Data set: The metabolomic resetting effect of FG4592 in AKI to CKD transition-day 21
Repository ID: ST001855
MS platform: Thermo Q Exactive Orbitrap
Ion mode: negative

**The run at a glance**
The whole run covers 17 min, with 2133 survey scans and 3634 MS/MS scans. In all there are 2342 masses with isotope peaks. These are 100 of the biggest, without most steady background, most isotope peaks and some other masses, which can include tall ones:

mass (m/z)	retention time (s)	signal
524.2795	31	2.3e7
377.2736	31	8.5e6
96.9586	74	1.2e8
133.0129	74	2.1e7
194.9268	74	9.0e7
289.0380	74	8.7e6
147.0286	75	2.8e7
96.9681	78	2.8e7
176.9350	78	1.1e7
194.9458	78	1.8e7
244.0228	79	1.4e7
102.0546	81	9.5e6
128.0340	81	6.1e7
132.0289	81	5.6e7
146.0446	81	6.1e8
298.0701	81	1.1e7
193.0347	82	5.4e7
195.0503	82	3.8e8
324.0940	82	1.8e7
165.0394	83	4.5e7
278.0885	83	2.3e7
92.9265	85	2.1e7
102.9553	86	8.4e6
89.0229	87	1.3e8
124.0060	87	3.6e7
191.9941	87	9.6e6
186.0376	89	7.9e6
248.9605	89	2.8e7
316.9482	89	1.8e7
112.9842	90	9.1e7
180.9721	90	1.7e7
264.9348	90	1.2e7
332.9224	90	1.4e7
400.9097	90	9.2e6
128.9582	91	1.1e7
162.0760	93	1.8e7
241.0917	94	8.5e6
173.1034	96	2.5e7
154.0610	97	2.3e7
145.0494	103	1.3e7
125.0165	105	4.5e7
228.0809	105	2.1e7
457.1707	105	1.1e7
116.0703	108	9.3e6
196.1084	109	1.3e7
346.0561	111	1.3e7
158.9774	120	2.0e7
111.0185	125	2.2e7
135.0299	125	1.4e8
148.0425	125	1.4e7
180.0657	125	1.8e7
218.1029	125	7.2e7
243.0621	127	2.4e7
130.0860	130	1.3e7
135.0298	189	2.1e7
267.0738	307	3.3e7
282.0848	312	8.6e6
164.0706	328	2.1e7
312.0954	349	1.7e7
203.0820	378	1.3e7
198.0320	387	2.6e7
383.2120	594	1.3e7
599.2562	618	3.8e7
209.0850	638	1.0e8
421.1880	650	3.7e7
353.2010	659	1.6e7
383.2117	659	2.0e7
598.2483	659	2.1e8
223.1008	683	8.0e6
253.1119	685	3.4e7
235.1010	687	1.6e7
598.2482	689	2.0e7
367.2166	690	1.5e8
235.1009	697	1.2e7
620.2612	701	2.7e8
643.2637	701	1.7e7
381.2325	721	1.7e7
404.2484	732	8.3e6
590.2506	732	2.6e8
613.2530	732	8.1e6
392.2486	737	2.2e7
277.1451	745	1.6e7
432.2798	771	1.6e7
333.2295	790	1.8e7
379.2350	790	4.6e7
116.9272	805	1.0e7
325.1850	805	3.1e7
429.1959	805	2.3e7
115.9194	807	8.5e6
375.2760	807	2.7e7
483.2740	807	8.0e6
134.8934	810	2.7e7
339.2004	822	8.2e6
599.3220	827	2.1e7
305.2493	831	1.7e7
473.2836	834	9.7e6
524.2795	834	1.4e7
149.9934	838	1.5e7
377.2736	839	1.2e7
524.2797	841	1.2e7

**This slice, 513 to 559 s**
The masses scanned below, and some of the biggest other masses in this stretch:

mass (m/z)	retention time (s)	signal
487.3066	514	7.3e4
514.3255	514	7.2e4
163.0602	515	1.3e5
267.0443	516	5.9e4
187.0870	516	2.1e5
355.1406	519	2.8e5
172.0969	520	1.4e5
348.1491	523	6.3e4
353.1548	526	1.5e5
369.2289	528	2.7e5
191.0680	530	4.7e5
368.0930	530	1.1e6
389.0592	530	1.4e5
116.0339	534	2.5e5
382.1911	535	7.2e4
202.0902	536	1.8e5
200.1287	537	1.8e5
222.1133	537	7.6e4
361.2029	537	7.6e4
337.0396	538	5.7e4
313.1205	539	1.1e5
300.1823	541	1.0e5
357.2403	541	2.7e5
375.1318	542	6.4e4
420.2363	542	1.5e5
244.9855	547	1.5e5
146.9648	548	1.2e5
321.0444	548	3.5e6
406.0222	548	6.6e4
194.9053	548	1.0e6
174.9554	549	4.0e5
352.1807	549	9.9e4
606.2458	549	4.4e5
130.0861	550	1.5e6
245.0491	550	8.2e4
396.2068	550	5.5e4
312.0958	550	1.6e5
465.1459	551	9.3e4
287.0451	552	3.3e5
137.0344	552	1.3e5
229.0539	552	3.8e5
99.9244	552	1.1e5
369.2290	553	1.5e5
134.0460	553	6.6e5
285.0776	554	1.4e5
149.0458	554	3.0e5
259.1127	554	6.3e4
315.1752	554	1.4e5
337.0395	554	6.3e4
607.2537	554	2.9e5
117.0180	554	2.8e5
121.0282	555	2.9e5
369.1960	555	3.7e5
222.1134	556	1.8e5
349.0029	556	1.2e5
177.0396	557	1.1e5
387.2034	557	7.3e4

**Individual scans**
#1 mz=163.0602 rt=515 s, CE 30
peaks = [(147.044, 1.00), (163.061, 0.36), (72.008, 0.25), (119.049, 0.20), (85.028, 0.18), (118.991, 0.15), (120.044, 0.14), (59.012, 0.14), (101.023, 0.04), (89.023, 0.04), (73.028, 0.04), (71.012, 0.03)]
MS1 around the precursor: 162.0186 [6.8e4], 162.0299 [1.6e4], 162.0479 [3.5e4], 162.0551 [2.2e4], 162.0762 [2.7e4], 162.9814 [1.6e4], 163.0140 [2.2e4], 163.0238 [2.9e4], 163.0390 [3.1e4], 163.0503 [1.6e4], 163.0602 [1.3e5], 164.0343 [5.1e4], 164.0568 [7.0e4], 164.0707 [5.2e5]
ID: Composition C6H11O5-; not identified further. Much of the strong signal is not assigned to this ion. The spectrum may be mixed.

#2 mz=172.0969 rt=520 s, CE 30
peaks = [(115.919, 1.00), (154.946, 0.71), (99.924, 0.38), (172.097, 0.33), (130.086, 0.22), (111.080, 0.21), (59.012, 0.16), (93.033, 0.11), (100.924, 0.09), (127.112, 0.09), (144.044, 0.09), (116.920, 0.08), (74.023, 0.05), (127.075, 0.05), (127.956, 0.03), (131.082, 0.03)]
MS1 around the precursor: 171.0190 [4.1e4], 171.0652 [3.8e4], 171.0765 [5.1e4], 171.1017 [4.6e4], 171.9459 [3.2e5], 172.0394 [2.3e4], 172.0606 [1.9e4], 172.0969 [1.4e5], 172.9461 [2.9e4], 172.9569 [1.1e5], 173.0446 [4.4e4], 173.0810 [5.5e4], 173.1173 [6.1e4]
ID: C8H14NO3-; most likely C8H15NO3 as [M-H]-. No structure assigned. Much of the strong signal is not assigned to this ion. The spectrum may be mixed.

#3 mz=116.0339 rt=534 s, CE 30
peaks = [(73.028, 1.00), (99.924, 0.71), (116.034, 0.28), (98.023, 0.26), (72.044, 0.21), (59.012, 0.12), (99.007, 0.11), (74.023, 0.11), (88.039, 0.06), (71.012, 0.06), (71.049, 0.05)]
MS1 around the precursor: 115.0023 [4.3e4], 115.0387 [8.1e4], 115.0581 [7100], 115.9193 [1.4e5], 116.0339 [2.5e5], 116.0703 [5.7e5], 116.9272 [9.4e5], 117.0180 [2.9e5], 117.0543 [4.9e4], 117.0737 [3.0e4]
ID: C4H6NO3-; most likely C4H7NO3 as [M-H]-. No structure assigned. Confidence 0.96.
Peaks:
m/z 59.012 C2H3O2- loss of C2H3NO
m/z 71.012 C3H3O2- loss of CH3NO
m/z 72.044 C3H6NO- loss of CO2
m/z 73.028 C3H5O2- loss of HNCO
m/z 74.023 C2H4NO2- loss of C2H2O
m/z 88.039 C3H6NO2- loss of CO
m/z 98.023 C4H4NO2- loss of H2O
m/z 99.007 C4H3O3- loss of NH3
m/z 116.034 C4H6NO3- (precursor)
Candidates for C4H7NO3 [M-H]-, with the chance of each:
Succinamic acid, NC(=O)CCC(=O)O (0.30)
3-amino-2-methyl-3-oxopropanoic acid, CC(C(N)=O)C(=O)O (0.05)
something else (0.65)

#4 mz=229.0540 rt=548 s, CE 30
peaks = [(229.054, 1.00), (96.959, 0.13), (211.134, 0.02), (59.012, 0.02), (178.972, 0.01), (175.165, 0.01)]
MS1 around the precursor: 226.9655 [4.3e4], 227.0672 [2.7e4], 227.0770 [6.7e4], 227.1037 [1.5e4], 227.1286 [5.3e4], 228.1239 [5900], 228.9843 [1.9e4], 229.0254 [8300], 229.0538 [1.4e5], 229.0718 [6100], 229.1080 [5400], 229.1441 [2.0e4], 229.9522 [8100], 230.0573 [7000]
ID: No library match. Ranked ion formulas (unconfirmed): C10H13O4S- 0.34. Low-mass fragments fit 59.012 C2H3O2-.

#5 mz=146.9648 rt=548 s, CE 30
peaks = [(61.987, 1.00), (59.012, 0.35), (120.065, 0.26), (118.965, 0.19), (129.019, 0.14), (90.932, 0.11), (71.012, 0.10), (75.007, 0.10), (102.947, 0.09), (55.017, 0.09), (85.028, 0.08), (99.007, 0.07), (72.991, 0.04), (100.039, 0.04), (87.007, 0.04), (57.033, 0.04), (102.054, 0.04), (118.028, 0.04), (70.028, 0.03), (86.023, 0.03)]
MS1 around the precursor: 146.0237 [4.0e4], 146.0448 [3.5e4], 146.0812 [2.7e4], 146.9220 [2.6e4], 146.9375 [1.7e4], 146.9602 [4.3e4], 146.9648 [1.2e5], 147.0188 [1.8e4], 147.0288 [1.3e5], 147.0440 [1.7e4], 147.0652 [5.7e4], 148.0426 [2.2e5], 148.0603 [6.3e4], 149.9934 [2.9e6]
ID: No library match. No formula scored well. The spectrum may be mixed.

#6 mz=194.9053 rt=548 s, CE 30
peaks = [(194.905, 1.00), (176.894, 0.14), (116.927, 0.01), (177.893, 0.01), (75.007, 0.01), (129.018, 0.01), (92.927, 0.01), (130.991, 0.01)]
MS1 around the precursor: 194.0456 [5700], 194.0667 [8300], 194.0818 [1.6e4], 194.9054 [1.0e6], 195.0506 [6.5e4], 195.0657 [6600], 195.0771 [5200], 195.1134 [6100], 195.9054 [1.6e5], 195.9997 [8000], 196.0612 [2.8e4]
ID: Likely inorganic or metal-containing ion. Confidence 0.80.

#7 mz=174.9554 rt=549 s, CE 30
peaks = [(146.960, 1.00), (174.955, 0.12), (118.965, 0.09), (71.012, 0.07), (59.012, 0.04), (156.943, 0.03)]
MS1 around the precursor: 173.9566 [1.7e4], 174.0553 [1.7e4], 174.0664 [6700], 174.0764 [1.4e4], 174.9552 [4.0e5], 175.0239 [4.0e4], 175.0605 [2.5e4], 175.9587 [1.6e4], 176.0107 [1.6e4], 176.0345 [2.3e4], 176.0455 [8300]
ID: Likely inorganic or metal-containing ion. Confidence 0.80.

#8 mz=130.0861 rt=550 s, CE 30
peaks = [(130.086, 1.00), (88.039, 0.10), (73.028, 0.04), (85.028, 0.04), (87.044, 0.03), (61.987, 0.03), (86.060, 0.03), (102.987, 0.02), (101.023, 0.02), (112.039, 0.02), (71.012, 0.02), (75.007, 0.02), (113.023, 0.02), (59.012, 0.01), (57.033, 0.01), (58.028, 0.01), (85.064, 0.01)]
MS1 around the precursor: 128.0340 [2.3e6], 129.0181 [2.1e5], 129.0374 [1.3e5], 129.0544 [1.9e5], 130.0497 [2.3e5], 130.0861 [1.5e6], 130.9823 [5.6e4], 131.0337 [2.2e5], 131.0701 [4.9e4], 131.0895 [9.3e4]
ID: Composition C6H12NO2-; not identified further. Confidence 1.00. Likely class: Carboxylic acids and derivatives.
Peaks:
m/z 57.033 C3H5O- loss of C3H7NO
m/z 58.028 C2H4NO- loss of C4H8O
m/z 59.012 C2H3O2- loss of C4H9N
m/z 71.012 C3H3O2- loss of C3H9N
m/z 73.028 C3H5O2- loss of C3H7N
m/z 85.028 C4H5O2- loss of C2H7N
m/z 85.064 C5H9O- loss of CH3NO
m/z 86.060 C4H8NO- loss of C2H4O
m/z 87.044 C4H7O2- loss of C2H5N
m/z 88.039 C3H6NO2- loss of C3H6
m/z 130.086 C6H12NO2- (precursor)

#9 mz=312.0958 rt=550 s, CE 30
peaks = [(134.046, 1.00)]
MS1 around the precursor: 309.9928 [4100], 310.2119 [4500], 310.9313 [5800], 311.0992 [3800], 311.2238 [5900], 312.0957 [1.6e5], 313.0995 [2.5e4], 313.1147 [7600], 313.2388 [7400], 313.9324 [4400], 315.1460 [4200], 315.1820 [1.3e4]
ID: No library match. Ranked ion formulas (unconfirmed): C16H14N3O4- 0.13.

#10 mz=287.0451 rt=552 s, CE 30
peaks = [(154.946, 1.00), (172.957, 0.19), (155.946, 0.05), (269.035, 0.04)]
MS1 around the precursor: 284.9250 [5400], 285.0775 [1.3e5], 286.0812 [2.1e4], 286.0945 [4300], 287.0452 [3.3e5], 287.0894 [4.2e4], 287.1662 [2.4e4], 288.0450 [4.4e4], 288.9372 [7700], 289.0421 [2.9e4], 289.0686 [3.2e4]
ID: Likely inorganic or metal-containing ion. Confidence 0.80.

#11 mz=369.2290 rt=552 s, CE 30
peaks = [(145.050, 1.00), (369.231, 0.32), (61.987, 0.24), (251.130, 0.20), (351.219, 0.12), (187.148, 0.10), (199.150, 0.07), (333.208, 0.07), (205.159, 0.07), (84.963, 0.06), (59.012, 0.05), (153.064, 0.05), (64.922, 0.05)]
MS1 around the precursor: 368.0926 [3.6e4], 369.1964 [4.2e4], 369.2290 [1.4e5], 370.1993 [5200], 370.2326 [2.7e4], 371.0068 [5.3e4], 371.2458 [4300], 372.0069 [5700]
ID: Composition C20H33O6-; not identified further. Confidence 0.98. Likely class: Fatty Acyls. This scan alone may not settle the call.
Peaks:
m/z 59.012 C2H3O2-
m/z 145.050 C6H9O4-
m/z 187.148 C14H19-
m/z 205.159 C14H21O-

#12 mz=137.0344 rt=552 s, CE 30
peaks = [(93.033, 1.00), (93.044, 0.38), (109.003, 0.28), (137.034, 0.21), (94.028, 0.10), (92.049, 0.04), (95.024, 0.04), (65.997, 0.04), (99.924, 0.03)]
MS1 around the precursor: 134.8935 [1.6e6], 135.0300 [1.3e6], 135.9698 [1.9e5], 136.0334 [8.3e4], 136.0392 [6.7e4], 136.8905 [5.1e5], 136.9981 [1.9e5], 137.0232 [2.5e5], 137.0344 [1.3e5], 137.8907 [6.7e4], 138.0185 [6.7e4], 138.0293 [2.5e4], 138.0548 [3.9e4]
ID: C6H5N2O2-; most likely C6H6N2O2 as [M-H]-. No structure assigned. The spectrum may be mixed.

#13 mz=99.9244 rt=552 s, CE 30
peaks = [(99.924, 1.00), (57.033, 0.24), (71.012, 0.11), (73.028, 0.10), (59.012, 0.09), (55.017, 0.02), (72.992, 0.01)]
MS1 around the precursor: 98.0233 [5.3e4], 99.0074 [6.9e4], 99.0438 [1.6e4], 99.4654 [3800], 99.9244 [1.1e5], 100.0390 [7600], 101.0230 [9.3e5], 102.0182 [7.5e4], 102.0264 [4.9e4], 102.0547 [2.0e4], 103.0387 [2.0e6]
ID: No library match. No formula scored well.

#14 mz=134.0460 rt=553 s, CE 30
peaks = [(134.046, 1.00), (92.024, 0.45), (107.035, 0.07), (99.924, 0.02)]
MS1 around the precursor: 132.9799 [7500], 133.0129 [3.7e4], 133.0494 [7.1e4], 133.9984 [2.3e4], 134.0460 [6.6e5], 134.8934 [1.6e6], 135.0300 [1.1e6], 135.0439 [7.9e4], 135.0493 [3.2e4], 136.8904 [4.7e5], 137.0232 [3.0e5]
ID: Composition C5H4N5-; not identified further. This scan alone may not settle the call. Confidence 0.90.
Peaks:
m/z 92.024 C4H2N3- loss of CH2N2
m/z 107.035 C4H3N4- loss of HCN
m/z 134.046 C5H4N5- (precursor)

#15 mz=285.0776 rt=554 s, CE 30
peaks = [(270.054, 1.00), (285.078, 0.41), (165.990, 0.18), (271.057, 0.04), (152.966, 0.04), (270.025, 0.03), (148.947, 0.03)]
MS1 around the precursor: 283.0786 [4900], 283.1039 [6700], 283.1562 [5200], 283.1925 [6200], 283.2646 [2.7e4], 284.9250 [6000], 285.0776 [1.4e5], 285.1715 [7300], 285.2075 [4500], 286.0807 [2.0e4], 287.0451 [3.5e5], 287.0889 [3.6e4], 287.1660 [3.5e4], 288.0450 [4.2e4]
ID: Likely iron adduct ion: FeC13H20NONa-. Confidence 0.64.

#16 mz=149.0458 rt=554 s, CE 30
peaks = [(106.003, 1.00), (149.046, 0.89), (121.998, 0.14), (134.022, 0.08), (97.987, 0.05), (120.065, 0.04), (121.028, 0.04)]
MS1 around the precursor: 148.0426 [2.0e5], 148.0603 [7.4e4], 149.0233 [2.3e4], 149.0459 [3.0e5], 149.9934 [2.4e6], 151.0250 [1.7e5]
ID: Tentative composition C6H5N4O-. Confidence 0.64.
Peaks:
m/z 106.003 C4N3O- loss of C2H5N
m/z 149.046 C6H5N4O- (precursor)

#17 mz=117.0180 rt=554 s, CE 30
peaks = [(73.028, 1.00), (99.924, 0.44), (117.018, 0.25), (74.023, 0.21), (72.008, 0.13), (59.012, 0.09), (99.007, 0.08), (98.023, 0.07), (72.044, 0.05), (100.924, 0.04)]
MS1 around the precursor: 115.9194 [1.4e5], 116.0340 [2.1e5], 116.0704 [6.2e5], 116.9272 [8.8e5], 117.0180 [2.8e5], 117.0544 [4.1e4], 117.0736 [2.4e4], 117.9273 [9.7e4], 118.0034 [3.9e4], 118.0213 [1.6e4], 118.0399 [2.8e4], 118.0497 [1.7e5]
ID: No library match. No formula scored well. Neutral losses: CO2 to 73.028. Low-mass fragments fit 73.028 C3H5O2-, 72.008 C2H2NO2-, 59.012 C2H3O2-. The spectrum may be mixed.

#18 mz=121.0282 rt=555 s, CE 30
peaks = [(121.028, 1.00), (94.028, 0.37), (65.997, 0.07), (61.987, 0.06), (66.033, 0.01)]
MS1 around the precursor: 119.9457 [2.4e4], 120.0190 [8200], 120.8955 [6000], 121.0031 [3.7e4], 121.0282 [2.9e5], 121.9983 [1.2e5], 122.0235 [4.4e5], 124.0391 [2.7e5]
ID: Tentative composition C7H5O2-.

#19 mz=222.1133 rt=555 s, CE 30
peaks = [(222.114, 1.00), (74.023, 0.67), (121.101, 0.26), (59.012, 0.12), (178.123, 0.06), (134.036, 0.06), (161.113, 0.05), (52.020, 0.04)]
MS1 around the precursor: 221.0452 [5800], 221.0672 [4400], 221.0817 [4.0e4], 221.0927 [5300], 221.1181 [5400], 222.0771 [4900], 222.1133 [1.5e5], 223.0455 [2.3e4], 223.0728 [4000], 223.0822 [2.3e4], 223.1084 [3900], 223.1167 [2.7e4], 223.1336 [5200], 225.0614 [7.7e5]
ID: C12H16NO3-; most likely C12H17NO3 as [M-H]-. No structure assigned. Confidence 0.82. Likely class: Carboxylic acids and derivatives.
Peaks:
m/z 59.012 C2H3O2-
m/z 74.023 C2H4NO2-
m/z 121.101 C9H13-
m/z 178.123 C11H16NO- loss of CO2
m/z 222.114 C12H16NO3- (precursor)

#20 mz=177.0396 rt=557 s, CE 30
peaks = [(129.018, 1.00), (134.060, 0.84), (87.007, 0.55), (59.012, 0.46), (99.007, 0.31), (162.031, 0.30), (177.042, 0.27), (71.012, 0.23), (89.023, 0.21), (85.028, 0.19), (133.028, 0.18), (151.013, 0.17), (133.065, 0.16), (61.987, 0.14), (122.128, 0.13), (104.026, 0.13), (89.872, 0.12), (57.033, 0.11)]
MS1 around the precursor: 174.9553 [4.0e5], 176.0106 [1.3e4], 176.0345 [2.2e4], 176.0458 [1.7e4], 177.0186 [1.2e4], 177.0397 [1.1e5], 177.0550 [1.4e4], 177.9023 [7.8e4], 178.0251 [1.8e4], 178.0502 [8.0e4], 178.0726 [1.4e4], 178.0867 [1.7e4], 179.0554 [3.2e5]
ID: Composition C6H9O6-; not identified further. Confidence 1.00.
Peaks:
m/z 57.033 C3H5O-
m/z 59.012 C2H3O2-
m/z 71.012 C3H3O2-
m/z 85.028 C4H5O2- loss of C2H4O4
m/z 87.007 C3H3O3- loss of C3H6O3
m/z 89.023 C3H5O3- loss of C3H4O3
m/z 99.007 C4H3O3- loss of C2H6O3
m/z 129.018 C5H5O4- loss of CH4O2

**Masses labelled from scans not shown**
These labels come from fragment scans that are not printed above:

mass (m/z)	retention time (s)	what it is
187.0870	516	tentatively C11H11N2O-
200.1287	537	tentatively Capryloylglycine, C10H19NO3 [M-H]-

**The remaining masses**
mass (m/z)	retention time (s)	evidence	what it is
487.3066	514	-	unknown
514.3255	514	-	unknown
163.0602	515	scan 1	probably C6H11O5- (the spectrum may be mixed)
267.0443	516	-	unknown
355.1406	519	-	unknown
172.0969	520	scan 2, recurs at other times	probably C8H15NO3 [M-H]- (the spectrum may be mixed) (perhaps background, or a peak's tail)
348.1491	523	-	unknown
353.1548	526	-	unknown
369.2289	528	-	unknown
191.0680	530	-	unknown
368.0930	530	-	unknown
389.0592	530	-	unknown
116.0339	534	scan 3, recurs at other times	probably C4H7NO3 [M-H]- (perhaps background, or a peak's tail)
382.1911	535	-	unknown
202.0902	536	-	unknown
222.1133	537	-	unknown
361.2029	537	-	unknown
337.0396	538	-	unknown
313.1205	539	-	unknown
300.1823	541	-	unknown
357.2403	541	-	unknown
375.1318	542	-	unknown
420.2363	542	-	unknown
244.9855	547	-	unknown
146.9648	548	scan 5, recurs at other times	unknown (perhaps background, or a peak's tail)
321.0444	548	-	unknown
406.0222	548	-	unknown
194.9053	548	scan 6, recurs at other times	probably an inorganic or metal-containing ion (perhaps background, or a peak's tail)
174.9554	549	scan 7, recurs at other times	probably an inorganic or metal-containing ion (perhaps background, or a peak's tail)
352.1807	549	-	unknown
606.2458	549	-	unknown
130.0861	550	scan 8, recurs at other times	C6H12NO2- (perhaps background, or a peak's tail)
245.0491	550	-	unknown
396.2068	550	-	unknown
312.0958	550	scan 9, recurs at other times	unknown (perhaps background, or a peak's tail)
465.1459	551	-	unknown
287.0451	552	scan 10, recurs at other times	probably an inorganic or metal-containing ion (perhaps background, or a peak's tail)
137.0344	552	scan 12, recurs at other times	probably C6H6N2O2 [M-H]- (the spectrum may be mixed) (perhaps background, or a peak's tail)
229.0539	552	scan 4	unknown
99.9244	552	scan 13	unknown
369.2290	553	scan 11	probably C20H33O6-
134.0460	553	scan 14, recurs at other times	probably C5H4N5- (perhaps background, or a peak's tail)
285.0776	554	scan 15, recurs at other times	probably an iron adduct ion (perhaps background, or a peak's tail)
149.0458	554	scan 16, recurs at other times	tentatively C6H5N4O- (perhaps background, or a peak's tail)
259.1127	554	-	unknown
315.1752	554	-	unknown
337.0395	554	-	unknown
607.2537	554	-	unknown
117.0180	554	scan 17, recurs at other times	unknown (perhaps background, or a peak's tail)
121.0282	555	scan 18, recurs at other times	tentatively C7H5O2- (perhaps background, or a peak's tail)
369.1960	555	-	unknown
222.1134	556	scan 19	probably C12H17NO3 [M-H]-
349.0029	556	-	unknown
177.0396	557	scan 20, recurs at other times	C6H9O6- (perhaps background, or a peak's tail)
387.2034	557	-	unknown